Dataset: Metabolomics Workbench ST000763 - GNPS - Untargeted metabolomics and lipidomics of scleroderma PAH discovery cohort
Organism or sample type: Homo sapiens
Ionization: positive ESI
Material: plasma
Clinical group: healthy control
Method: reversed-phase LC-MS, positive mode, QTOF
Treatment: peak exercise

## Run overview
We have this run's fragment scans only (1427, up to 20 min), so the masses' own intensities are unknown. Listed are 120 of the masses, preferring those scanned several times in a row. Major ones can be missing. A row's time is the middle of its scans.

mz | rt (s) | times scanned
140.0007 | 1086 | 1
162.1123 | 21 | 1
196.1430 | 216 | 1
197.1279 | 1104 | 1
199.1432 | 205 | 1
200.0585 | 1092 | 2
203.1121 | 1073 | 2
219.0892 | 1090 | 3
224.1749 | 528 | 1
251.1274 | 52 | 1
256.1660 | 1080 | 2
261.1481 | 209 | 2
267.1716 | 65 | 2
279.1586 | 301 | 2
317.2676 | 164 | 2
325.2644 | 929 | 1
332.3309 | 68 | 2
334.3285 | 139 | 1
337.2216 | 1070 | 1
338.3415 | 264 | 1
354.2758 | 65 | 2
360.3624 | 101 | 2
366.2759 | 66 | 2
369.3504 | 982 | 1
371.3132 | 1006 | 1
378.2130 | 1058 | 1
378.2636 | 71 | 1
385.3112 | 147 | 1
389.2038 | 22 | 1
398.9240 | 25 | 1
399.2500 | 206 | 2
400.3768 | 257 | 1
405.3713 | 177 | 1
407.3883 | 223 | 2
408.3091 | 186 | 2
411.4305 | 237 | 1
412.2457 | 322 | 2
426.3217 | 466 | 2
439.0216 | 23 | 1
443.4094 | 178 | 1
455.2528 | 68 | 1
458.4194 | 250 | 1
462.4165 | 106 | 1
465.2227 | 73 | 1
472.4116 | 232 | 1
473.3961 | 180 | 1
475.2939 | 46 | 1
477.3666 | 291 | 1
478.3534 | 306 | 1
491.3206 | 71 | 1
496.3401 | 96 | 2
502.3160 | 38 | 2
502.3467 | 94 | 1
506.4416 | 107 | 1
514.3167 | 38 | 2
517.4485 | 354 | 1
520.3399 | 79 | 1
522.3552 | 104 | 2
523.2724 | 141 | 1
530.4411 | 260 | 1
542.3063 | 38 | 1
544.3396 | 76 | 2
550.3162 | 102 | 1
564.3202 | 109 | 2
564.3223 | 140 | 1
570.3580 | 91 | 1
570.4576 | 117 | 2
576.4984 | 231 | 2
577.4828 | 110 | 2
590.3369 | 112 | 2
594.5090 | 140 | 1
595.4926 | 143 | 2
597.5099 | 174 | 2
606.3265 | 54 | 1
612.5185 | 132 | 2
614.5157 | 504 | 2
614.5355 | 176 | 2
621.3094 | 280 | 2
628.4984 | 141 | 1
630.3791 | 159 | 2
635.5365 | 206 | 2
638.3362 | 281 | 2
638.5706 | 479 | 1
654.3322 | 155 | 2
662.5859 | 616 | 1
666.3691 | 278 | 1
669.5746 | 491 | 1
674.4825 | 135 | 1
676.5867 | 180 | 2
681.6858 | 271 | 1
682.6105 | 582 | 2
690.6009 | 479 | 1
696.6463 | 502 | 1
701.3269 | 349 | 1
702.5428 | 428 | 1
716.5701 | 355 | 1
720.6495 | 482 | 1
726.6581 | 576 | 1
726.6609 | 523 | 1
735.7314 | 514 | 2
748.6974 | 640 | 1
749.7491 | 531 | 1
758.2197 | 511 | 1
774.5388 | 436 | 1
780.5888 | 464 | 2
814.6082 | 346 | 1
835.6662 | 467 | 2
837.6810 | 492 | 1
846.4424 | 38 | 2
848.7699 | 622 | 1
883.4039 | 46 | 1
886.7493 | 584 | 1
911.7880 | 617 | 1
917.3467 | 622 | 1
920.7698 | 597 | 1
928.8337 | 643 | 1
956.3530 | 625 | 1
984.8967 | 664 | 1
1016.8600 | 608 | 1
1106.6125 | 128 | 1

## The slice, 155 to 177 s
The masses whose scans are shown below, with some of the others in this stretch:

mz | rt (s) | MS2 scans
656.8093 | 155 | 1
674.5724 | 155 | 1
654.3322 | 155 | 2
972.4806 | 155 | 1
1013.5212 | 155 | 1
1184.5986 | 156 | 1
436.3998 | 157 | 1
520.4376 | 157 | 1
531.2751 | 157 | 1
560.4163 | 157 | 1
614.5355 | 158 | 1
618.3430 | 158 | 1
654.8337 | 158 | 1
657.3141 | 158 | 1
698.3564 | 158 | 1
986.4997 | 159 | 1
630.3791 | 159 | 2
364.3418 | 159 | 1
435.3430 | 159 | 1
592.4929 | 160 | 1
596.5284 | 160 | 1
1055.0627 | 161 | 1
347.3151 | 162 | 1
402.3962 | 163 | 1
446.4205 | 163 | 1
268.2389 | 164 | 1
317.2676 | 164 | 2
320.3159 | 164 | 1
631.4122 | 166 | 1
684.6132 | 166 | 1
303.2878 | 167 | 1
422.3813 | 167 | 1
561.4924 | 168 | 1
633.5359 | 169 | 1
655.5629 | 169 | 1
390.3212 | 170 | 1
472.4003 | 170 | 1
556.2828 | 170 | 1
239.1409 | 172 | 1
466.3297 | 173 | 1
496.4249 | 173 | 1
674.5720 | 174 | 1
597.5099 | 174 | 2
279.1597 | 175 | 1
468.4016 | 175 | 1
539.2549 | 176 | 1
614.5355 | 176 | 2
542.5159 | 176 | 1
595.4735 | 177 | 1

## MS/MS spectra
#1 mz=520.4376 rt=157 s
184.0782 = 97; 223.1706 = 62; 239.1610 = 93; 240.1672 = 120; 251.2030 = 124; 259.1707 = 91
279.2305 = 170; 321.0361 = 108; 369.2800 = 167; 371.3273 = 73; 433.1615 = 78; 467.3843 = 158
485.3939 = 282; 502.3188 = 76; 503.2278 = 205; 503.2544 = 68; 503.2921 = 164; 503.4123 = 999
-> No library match. Tentative formulas, best first: C29H62NO4S+ 0.29. Mass differences fit NH3 to 503.4123.

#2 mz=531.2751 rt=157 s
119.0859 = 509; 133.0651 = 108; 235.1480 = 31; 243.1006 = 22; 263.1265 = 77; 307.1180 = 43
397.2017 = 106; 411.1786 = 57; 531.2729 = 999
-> Tentative composition C33H39O6+. Another ion of the same compound would help confirm this. (p = 0.56).
Peak assignments: m/z 531.2729 precursor; m/z 411.1786 C24H27O6+; m/z 397.2017 C24H29O5+; m/z 307.1180 C16H19O6+; m/z 263.1265 C15H19O4+; m/z 243.1006 C15H15O3+; m/z 235.1480 C18H19+; m/z 133.0651 C9H9O+; m/z 119.0859 C9H11+

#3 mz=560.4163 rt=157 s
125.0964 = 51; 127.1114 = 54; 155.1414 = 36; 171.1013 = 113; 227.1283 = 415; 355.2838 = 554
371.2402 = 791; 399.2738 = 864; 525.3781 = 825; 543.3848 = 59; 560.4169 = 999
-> Tentative composition C30H58NO8+.
Peak assignments: m/z 560.4169 precursor; m/z 525.3781 C30H53O7+; m/z 399.2738 C22H39O6+; m/z 355.2838 C21H39O4+; m/z 227.1283 C12H19O4+; m/z 171.1013 C9H15O3+; m/z 127.1114 C8H15O+; m/z 125.0964 C8H13O+

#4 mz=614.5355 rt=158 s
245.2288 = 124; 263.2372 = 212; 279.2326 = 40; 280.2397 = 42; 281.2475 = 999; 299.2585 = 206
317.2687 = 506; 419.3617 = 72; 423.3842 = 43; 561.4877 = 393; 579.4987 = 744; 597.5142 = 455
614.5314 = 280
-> Ion C36H72NO6+, likely [M+NH4]+ of C36H68O6; structure open. (p = 0.89).
Peak assignments: m/z 614.5314 precursor; m/z 579.4987 C36H67O5+; m/z 561.4877 C36H65O4+; m/z 423.3842 C27H51O3+; m/z 317.2687 C18H37O4+; m/z 299.2585 C18H35O3+; m/z 281.2475 C18H33O2+; m/z 279.2326 C18H31O2+; m/z 263.2372 C18H31O+

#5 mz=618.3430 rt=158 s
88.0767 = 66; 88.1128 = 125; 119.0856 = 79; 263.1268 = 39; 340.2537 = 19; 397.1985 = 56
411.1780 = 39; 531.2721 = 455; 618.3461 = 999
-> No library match. Tentative formulas, best first: C37H48NO7+ 0.13. Small ions: 119.0856 C9H11+, 88.1128 C5H14N+, 88.0767 C4H10NO+.

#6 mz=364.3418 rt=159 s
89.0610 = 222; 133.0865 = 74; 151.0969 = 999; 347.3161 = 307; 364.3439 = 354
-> [M+NH4]+ of C20H42O4; probably 2-[2-(2-tetradecoxyethoxy)ethoxy]ethanol, CCCCCCCCCCCCCCOCCOCCOCCO or a near isomer. (p = 0.72). Class: Organooxygen compounds.
Peak assignments: m/z 364.3439 precursor; m/z 347.3161 C20H43O4+; m/z 151.0969 C6H15O4+

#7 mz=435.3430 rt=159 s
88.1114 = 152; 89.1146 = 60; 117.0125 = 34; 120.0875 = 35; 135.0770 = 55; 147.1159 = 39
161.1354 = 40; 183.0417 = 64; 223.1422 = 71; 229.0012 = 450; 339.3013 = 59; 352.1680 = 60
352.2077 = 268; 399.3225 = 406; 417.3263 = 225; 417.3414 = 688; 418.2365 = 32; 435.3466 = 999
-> Tentative composition C25H48NaO4+. Another ion of the same compound would help confirm this.

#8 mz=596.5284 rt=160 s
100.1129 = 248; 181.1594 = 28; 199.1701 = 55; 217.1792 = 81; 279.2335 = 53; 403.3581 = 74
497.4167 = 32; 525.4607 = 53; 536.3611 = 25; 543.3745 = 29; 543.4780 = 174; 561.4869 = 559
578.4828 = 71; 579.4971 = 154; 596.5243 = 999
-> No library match. Tentative formulas, best first: C36H70NO5+ 0.38. Small ions: 100.1129 C6H14N+.

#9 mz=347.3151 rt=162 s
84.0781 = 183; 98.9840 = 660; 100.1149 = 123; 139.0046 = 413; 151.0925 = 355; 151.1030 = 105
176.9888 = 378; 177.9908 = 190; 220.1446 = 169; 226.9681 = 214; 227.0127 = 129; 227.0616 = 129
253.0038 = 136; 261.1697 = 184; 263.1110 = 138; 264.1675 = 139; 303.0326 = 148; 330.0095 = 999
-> Elutes with scan 6, and the two masses fit one molecule, C20H42O4, as [M+NH4]+ there and [M+H]+ here. The ion is then C20H43O4+.

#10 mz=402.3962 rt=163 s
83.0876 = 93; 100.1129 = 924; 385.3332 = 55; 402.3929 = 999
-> Ion formula C24H52NO3+; adduct and structure open. This scan alone may not settle the call. (p = 0.91).
Peak assignments: m/z 402.3929 precursor; m/z 100.1129 C6H14N+

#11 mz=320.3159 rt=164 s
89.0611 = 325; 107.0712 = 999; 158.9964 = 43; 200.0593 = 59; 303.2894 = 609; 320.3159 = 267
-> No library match. Formula: undetermined. Mass differences fit NH3 to 303.2894. Small ions: 107.0712 C4H11O3+.

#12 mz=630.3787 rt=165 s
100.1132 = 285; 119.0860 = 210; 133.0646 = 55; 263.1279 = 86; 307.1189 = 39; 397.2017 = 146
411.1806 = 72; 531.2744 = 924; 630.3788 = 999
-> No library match. Tentative formulas, best first: C39H52NO6+ 0.21. Small ions: 119.0860 C9H11+, 100.1132 C6H14N+.

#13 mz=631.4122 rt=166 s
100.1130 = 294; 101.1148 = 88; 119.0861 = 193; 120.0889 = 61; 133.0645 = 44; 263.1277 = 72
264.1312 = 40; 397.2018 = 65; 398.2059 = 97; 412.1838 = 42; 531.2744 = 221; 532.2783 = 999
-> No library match. Formula: undetermined. Small ions: 119.0861 C9H11+, 100.1130 C6H14N+.

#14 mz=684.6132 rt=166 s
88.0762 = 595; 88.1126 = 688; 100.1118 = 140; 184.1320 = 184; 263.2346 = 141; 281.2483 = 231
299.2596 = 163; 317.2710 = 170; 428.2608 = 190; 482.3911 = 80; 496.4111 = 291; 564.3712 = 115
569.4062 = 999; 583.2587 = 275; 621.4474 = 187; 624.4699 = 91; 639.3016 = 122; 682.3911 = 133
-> Tentative composition C41H82NO6+.

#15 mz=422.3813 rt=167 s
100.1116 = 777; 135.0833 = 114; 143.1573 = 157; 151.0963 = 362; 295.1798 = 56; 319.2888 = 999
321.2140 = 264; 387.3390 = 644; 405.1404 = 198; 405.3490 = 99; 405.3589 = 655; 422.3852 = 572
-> Tentative composition C23H52NO5+. This scan alone may not settle the call.

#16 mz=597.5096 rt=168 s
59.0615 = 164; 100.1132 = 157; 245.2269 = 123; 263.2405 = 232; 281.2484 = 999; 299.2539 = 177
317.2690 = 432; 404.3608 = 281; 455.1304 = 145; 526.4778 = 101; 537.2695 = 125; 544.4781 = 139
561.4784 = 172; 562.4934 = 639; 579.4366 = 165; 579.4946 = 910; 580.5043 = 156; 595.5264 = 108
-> Tentative composition C36H69O6+.

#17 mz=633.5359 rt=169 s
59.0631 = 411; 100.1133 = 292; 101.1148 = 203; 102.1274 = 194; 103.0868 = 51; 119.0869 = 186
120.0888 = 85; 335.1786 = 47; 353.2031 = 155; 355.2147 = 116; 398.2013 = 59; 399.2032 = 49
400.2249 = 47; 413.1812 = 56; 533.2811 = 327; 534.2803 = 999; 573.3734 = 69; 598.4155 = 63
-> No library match. Formula: undetermined. Small ions: 103.0868 C4H11N2O+, 102.1274 C6H16N+.

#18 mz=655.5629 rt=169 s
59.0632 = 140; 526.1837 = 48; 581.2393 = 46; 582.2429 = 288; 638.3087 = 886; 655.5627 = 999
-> Ion formula C38H75N2O6+; adduct and structure open. Another ion of the same compound would help confirm this.

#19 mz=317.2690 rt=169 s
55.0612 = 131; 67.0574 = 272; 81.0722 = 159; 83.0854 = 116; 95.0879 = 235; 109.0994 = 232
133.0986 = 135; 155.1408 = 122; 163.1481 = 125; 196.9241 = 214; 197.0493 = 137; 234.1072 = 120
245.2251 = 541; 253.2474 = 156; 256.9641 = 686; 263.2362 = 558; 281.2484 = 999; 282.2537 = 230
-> [M+H]+ of C18H36O4; a weak lead is 9,10-Dihydroxystearic acid, CCCCCCCCC(O)C(O)CCCCCCCC(=O)O or something close to it.

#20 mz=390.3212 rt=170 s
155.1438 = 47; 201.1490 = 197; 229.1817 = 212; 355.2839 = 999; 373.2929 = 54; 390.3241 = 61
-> Tentative composition C21H44NO5+.
Peak assignments: m/z 390.3241 precursor; m/z 373.2929 C21H41O5+; m/z 355.2839 C21H39O4+; m/z 201.1490 C11H21O3+; m/z 155.1438 C10H19O+

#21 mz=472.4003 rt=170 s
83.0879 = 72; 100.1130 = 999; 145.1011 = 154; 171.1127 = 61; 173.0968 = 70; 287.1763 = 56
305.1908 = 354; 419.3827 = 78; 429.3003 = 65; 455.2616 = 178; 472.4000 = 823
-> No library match. Formula: undetermined. Small ions: 145.1011 C11H13+, 100.1130 C6H14N+.

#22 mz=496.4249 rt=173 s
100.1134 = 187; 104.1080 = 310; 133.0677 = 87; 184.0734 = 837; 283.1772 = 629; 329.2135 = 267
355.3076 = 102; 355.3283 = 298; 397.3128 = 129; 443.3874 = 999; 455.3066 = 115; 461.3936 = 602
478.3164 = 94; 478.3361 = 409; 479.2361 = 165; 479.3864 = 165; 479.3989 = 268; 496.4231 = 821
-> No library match. Formula: undetermined. Mass differences fit NH3 to 479.3989. Small ions: 104.1080 C5H14NO+.

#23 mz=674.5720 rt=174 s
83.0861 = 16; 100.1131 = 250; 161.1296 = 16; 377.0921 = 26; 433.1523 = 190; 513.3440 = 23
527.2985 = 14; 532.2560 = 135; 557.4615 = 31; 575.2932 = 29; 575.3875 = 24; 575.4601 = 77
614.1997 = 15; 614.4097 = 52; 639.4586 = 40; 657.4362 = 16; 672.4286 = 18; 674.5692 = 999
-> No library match. Formula: undetermined. Small ions: 100.1131 C6H14N+, 83.0861 C6H11+.

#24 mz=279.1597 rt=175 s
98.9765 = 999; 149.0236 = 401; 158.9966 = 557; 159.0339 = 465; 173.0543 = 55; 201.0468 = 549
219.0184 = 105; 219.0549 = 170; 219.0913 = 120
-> Likely calcium adduct ion: CaC10H27N2O4+. (p = 0.73)

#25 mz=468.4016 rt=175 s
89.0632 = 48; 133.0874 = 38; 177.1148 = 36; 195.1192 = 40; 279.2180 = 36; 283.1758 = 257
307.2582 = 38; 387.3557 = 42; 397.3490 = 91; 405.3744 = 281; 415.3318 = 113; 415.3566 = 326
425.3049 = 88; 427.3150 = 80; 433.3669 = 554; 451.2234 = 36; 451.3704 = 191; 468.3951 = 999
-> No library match. Tentative formulas, best first: C28H54NO4+ 0.16. Mass differences fit H2O + NH3 to 433.3669.

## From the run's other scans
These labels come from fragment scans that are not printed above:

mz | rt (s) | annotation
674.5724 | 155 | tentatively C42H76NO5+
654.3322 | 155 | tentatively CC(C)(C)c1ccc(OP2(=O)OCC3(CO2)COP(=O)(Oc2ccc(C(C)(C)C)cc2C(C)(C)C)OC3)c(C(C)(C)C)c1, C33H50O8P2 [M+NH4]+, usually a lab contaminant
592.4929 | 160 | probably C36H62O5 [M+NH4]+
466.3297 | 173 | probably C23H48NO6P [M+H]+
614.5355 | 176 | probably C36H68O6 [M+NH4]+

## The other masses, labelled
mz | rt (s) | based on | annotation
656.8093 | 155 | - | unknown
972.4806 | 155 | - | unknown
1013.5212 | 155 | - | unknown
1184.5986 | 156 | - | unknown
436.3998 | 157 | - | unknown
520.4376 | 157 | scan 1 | unknown
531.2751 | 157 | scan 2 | tentatively C33H39O6+
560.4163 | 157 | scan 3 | tentatively C30H58NO8+
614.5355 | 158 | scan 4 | probably C36H68O6 [M+NH4]+
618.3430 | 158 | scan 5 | unknown
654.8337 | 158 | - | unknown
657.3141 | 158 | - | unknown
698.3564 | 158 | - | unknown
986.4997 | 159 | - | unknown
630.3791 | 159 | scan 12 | unknown
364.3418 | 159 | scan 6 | likely 2-[2-(2-tetradecoxyethoxy)ethoxy]ethanol or an isomer, C20H42O4 [M+NH4]+, usually a lab contaminant
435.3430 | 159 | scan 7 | tentatively C25H48NaO4+
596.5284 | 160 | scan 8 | unknown
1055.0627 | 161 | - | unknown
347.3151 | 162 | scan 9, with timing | probably [M+H]+ of the molecule that gives 364.3418 (likely 2-[2-(2-tetradecoxyethoxy)ethoxy]ethanol or an isomer), usually a lab contaminant
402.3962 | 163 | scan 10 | probably C24H52NO3+
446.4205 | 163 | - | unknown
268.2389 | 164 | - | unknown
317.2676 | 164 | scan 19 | tentatively 9,10-Dihydroxystearic acid or an isomer, C18H36O4 [M+H]+
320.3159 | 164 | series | likely an ethoxylated polymer, in a series with steps of C2H4O
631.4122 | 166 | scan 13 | unknown
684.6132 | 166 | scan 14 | tentatively C41H82NO6+
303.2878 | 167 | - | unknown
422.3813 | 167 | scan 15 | tentatively C23H52NO5+
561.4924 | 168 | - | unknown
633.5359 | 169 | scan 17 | unknown
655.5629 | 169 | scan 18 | probably C38H75N2O6+
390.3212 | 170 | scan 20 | tentatively C21H44NO5+
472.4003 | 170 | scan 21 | unknown
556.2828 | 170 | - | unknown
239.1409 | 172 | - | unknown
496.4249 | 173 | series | likely an ethoxylated polymer, in a series with steps of C2H4O
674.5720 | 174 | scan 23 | unknown
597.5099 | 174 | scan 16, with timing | probably [M+H]+ of the molecule that gives 614.5355 (C36H68O6)
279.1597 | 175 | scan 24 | probably a calcium adduct ion
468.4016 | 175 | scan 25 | unknown
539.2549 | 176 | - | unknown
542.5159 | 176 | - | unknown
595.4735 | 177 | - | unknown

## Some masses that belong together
- At 159 s, 2 masses probably come from one molecule, likely 2-[2-(2-tetradecoxyethoxy)ethoxy]ethanol or an isomer (C20H42O4), usually a lab contaminant: 364.3418 [M+NH4]+ and 347.3151 [M+H]+.
- At 176 s, 2 masses probably come from one molecule, C36H68O6: 614.5355 [M+NH4]+ and 597.5099 [M+H]+.